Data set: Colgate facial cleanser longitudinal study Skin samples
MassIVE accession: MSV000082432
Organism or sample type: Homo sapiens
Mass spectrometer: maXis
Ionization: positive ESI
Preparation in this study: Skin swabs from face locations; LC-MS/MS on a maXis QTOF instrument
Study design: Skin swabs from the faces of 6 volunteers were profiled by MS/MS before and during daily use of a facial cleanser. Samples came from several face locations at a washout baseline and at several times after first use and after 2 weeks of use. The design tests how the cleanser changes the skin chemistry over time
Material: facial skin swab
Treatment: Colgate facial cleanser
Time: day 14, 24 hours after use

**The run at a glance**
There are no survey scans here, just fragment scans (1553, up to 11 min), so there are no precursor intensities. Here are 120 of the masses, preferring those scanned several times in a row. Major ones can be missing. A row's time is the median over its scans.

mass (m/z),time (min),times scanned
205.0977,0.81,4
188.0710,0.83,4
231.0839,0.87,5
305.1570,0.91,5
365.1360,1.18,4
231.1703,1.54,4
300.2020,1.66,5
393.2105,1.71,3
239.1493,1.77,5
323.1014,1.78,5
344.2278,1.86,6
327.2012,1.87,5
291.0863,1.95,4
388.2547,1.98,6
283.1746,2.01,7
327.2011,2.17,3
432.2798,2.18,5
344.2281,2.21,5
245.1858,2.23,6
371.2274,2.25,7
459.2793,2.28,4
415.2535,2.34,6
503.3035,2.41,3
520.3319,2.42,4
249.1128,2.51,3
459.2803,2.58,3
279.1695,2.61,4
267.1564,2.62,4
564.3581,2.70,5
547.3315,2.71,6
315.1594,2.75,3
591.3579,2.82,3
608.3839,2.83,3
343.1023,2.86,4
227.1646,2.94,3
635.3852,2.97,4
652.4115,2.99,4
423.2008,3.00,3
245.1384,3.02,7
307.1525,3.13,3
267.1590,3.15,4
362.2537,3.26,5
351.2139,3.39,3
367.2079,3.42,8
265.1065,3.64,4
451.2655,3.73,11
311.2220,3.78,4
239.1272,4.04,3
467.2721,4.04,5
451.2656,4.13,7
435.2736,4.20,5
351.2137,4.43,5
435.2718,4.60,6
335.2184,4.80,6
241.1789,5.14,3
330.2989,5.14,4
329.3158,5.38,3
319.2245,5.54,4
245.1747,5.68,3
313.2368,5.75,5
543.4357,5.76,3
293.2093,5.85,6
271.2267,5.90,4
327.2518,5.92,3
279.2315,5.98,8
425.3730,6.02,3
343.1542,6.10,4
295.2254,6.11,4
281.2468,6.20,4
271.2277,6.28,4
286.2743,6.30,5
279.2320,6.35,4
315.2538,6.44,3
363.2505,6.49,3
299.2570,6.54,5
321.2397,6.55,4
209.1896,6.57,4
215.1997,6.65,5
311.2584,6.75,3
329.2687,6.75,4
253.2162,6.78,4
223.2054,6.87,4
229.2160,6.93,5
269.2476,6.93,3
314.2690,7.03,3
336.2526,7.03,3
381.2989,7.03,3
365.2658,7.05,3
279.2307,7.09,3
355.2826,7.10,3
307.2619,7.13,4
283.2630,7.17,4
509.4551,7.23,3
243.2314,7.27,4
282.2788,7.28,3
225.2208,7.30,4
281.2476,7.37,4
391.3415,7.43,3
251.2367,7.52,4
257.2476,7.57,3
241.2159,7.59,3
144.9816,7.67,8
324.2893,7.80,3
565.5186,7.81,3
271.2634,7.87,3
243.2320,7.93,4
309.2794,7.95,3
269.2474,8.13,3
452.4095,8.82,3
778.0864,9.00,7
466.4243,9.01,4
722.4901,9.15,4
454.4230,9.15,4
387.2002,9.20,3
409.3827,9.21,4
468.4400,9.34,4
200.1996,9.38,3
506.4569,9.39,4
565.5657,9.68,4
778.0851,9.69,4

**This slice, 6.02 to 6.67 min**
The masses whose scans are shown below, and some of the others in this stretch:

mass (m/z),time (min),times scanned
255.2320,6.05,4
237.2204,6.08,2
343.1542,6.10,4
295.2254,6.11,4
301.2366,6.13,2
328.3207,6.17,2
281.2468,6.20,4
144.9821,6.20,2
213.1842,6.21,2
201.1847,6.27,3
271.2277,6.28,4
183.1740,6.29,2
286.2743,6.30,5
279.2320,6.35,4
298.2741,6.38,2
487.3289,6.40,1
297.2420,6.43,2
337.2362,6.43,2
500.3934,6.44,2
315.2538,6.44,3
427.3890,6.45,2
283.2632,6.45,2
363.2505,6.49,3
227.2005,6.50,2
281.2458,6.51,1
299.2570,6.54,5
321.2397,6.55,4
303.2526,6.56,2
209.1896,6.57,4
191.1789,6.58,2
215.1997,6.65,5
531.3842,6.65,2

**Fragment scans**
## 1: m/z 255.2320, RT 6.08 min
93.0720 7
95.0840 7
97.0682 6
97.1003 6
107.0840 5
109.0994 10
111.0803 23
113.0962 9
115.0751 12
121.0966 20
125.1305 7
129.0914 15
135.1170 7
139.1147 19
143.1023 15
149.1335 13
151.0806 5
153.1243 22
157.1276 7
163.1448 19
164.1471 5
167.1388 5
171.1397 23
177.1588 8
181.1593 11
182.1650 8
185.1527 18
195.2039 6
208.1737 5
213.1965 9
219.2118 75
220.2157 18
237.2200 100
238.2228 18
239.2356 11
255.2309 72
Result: The ion is C16H31O2+. Estimated probability 1.00.
Possible structures for C16H30O2 [M+H]+ (probability): 5-hexadecanolide, CCCCCCCCCCCC1CCCC(=O)O1: 6%; 5-Dodecyldihydro-2(3H)-furanone, CCCCCCCCCCCCC1CCC(=O)O1: 3%; not listed: 91%
Peaks: m/z 97.1003 C7H13+; m/z 107.0840 C8H11+; m/z 111.0803 C7H11O+; m/z 113.0962 C7H13O+; m/z 115.0751 C6H11O2+; m/z 129.0914 C7H13O2+; m/z 135.1170 C10H15+; m/z 181.1593 C12H21O+ (C4H10O lost); m/z 185.1527 C11H21O2+ (C5H10 lost); m/z 219.2118 C16H27+ (2 H2O lost); m/z 237.2200 C16H29O+ (H2O lost); m/z 255.2309 C16H31O2+ (precursor)

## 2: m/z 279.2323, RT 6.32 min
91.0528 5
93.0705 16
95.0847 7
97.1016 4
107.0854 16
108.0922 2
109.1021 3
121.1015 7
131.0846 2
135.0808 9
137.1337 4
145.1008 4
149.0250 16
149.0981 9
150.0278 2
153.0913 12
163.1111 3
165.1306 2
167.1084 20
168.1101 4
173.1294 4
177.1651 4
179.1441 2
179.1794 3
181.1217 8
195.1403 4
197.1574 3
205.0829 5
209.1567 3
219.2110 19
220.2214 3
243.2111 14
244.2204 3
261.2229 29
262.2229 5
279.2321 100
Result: The ion is C18H31O2+. Estimated probability 1.00. Likely class: Fatty Acyls.
Peaks: m/z 91.0528 C7H7+; m/z 93.0705 C7H9+; m/z 95.0847 C7H11+; m/z 97.1016 C7H13+; m/z 107.0854 C8H11+; m/z 109.1021 C8H13+; m/z 121.1015 C9H13+; m/z 131.0846 C10H11+; m/z 135.0808 C9H11O+; m/z 145.1008 C11H13+; m/z 153.0913 C9H13O2+; m/z 163.1111 C11H15O+; m/z 179.1441 C12H19O+; m/z 179.1794 C13H23+; m/z 181.1217 C11H17O2+ (C7H14 lost); m/z 219.2110 C16H27+ (C2H4O2 lost); m/z 243.2111 C18H27+ (2 H2O lost); m/z 261.2229 C18H29O+ (H2O lost); m/z 279.2321 C18H31O2+ (precursor)

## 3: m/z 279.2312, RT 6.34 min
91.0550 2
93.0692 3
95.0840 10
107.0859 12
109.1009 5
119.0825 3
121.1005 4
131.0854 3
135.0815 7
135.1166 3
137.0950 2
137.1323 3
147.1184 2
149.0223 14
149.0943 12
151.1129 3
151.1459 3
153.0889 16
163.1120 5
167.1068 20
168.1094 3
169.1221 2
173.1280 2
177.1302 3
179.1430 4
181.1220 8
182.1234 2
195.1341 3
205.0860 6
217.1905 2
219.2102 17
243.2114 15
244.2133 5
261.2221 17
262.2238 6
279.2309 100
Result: The ion is C18H31O2+. Estimated probability 1.00.
Peaks: m/z 91.0550 C7H7+; m/z 93.0692 C7H9+; m/z 95.0840 C7H11+; m/z 107.0859 C8H11+; m/z 109.1009 C8H13+; m/z 121.1005 C9H13+; m/z 131.0854 C10H11+; m/z 135.0815 C9H11O+; m/z 135.1166 C10H15+; m/z 137.0950 C9H13O+; m/z 137.1323 C10H17+; m/z 163.1120 C11H15O+; m/z 167.1068 C10H15O2+; m/z 169.1221 C10H17O2+; m/z 179.1430 C12H19O+; m/z 181.1220 C11H17O2+ (C7H14 lost); m/z 219.2102 C16H27+ (C2H4O2 lost); m/z 243.2114 C18H27+ (2 H2O lost); m/z 261.2221 C18H29O+ (H2O lost); m/z 279.2309 C18H31O2+ (precursor)

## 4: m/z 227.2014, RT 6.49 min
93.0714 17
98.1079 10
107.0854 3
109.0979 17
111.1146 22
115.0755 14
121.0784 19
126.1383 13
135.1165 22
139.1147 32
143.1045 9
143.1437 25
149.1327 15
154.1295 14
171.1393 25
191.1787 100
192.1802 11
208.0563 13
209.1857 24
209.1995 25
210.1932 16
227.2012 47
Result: C14H27O2+; most likely C14H26O2 as [M+H]+. No structure assigned.

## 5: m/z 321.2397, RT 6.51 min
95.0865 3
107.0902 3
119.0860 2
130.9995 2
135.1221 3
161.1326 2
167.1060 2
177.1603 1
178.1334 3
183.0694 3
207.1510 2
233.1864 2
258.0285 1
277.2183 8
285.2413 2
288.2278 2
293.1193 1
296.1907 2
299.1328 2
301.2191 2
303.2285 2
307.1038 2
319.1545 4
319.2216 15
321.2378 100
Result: Precursor loses H2O to 303.2285. Low-mass fragments fit 119.0860 C9H11+, 95.0865 C7H11+. No confident formula. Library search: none.

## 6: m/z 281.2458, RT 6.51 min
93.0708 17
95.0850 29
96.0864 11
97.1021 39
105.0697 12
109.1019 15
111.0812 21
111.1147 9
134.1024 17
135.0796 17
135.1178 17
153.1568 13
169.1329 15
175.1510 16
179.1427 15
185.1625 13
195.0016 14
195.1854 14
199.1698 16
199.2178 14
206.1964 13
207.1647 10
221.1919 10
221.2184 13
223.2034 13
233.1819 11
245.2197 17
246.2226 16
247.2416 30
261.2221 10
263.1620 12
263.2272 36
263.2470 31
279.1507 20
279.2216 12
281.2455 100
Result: Ion formula probably C18H33O2+.

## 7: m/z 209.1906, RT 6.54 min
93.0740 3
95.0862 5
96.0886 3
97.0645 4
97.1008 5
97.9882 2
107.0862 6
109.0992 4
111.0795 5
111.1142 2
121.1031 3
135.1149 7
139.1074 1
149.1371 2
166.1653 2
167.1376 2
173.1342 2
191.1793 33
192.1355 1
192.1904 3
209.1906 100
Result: Comes out with scan 4, and together they fit one molecule, C14H26O2, as [M+H]+ there and [M+H-H2O]+ here. So this ion is probably C14H25O+.
Peaks: m/z 95.0862 C7H11+; m/z 97.0645 C6H9O+; m/z 97.1008 C7H13+; m/z 107.0862 C8H11+; m/z 111.0795 C7H11O+ (C7H14 lost); m/z 191.1793 C14H23+ (H2O lost); m/z 209.1906 C14H25O+ (precursor)

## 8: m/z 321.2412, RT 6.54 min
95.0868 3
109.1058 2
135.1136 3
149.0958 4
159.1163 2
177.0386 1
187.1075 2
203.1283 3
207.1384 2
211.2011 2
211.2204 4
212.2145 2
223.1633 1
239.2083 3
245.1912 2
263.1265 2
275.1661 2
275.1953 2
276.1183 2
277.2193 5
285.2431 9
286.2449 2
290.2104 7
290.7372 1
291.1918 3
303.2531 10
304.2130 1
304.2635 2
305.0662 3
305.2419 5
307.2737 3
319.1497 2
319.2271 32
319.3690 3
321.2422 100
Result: Ion formula probably C20H33O3+. A better scan would help confirm this.

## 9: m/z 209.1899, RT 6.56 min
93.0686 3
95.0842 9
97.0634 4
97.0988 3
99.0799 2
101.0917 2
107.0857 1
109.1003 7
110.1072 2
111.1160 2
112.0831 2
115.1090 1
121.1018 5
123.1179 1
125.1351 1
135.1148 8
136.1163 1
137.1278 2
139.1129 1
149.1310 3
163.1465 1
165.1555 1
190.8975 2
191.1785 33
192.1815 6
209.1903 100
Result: Comes out with scan 4, and together they fit one molecule, C14H26O2, as [M+H]+ there and [M+H-H2O]+ here. So this ion is probably C14H25O+.
Peaks: m/z 93.0686 C7H9+; m/z 95.0842 C7H11+; m/z 97.0634 C6H9O+; m/z 99.0799 C6H11O+; m/z 107.0857 C8H11+; m/z 109.1003 C8H13+; m/z 111.1160 C8H15+ (C6H10O lost); m/z 121.1018 C9H13+ (C5H12O lost); m/z 123.1179 C9H15+ (C5H10O lost); m/z 149.1310 C11H17+ (C3H8O lost); m/z 191.1785 C14H23+ (H2O lost); m/z 209.1903 C14H25O+ (precursor)

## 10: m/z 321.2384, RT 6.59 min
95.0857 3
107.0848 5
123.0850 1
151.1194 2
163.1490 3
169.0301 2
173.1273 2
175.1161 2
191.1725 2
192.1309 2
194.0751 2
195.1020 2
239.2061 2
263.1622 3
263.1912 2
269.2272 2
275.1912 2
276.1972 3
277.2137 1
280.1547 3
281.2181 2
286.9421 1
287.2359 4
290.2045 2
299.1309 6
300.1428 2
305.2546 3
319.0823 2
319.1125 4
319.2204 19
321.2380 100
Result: Ion formula probably C18H34NaO3+. A better scan would help confirm this.

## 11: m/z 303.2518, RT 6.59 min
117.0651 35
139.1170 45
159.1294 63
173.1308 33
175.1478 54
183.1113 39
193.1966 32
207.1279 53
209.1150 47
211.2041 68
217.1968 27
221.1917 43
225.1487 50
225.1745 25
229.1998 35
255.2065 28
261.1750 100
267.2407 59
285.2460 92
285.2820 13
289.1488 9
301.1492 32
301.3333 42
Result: Ion formula probably C17H35O4+. Much of the strong signal is not assigned to this ion.

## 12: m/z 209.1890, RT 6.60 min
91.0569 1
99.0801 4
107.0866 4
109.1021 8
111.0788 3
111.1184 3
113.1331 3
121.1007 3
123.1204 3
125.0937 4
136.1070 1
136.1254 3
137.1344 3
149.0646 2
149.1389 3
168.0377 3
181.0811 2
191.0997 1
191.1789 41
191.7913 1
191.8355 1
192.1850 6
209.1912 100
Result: Comes out with scan 4, and together they fit one molecule, C14H26O2, as [M+H]+ there and [M+H-H2O]+ here. The ion is then C14H25O+.
Peaks: m/z 99.0801 C6H11O+; m/z 107.0866 C8H11+; m/z 109.1021 C8H13+; m/z 113.1331 C8H17+ (C6H8O lost); m/z 121.1007 C9H13+ (C5H12O lost); m/z 191.1789 C14H23+ (H2O lost); m/z 209.1912 C14H25O+ (precursor)

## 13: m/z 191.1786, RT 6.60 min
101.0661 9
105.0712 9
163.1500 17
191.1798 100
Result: The ion is C14H23+. A better scan would help confirm this.

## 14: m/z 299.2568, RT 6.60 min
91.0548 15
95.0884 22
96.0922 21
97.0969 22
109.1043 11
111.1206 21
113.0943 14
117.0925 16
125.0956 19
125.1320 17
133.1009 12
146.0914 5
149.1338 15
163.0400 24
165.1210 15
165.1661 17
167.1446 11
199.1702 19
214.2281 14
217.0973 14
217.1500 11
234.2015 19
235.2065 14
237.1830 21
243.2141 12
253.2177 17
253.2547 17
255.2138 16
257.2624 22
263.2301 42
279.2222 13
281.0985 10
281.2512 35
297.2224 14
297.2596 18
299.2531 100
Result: Low-mass fragments fit 125.1320 C9H17+, 91.0548 C7H7+. Often a marker: 91.0548 (benzyl or tropylium); isomers are possible. No confident formula. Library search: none.

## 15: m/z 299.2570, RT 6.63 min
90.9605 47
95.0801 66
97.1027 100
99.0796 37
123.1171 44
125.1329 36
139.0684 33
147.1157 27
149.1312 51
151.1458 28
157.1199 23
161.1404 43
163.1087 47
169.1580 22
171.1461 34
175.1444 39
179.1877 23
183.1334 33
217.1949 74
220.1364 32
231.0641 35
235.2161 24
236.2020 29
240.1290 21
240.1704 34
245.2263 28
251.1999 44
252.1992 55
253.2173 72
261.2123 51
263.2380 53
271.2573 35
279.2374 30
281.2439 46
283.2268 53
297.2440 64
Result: Precursor loses 3 H2O to 245.2263. Low-mass fragments fit 161.1404 C6H17N4O+, 125.1329 C9H17+, 123.1171 C9H15+. No confident formula. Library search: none.

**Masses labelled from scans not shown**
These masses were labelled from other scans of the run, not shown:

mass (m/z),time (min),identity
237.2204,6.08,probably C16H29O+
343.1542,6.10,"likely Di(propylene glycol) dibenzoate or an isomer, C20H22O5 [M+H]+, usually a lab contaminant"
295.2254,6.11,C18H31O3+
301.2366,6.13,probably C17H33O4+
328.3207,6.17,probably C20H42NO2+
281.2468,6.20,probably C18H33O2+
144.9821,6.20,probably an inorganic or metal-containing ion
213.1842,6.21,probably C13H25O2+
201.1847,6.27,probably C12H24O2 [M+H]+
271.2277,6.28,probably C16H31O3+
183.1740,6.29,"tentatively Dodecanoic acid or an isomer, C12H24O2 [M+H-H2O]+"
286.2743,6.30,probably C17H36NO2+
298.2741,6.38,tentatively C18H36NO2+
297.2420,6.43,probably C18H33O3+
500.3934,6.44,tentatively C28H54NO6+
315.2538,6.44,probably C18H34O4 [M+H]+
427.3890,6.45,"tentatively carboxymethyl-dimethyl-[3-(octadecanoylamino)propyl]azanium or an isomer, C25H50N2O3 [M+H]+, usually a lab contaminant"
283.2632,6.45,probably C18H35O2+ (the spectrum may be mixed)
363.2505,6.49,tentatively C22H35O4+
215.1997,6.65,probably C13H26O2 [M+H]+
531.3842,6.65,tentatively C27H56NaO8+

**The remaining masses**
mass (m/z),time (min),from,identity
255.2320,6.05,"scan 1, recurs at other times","C16H31O2+ (perhaps background, or a peak's tail)"
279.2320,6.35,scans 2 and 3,C18H31O2+
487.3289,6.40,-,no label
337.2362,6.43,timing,probably [M+Na]+ of the molecule that gives 315.2538 (C18H34O4)
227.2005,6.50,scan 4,probably C14H26O2 [M+H]+
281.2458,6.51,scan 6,tentatively C18H33O2+
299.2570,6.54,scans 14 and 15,no label
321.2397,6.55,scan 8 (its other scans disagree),tentatively C20H33O3+
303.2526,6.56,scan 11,tentatively C17H35O4+ (the spectrum may be mixed)
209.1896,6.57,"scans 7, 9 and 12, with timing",probably [M+H-H2O]+ of the molecule that gives 227.2005 (C14H26O2)
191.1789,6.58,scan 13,probably C14H23+

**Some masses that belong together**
- At 6.44 min, 2 masses probably come from one molecule, C18H34O4: 315.2538 [M+H]+ and 337.2362 [M+Na]+.
- At 6.50 min, 2 masses probably come from one molecule, C14H26O2: 227.2005 [M+H]+ and 209.1896 [M+H-H2O]+.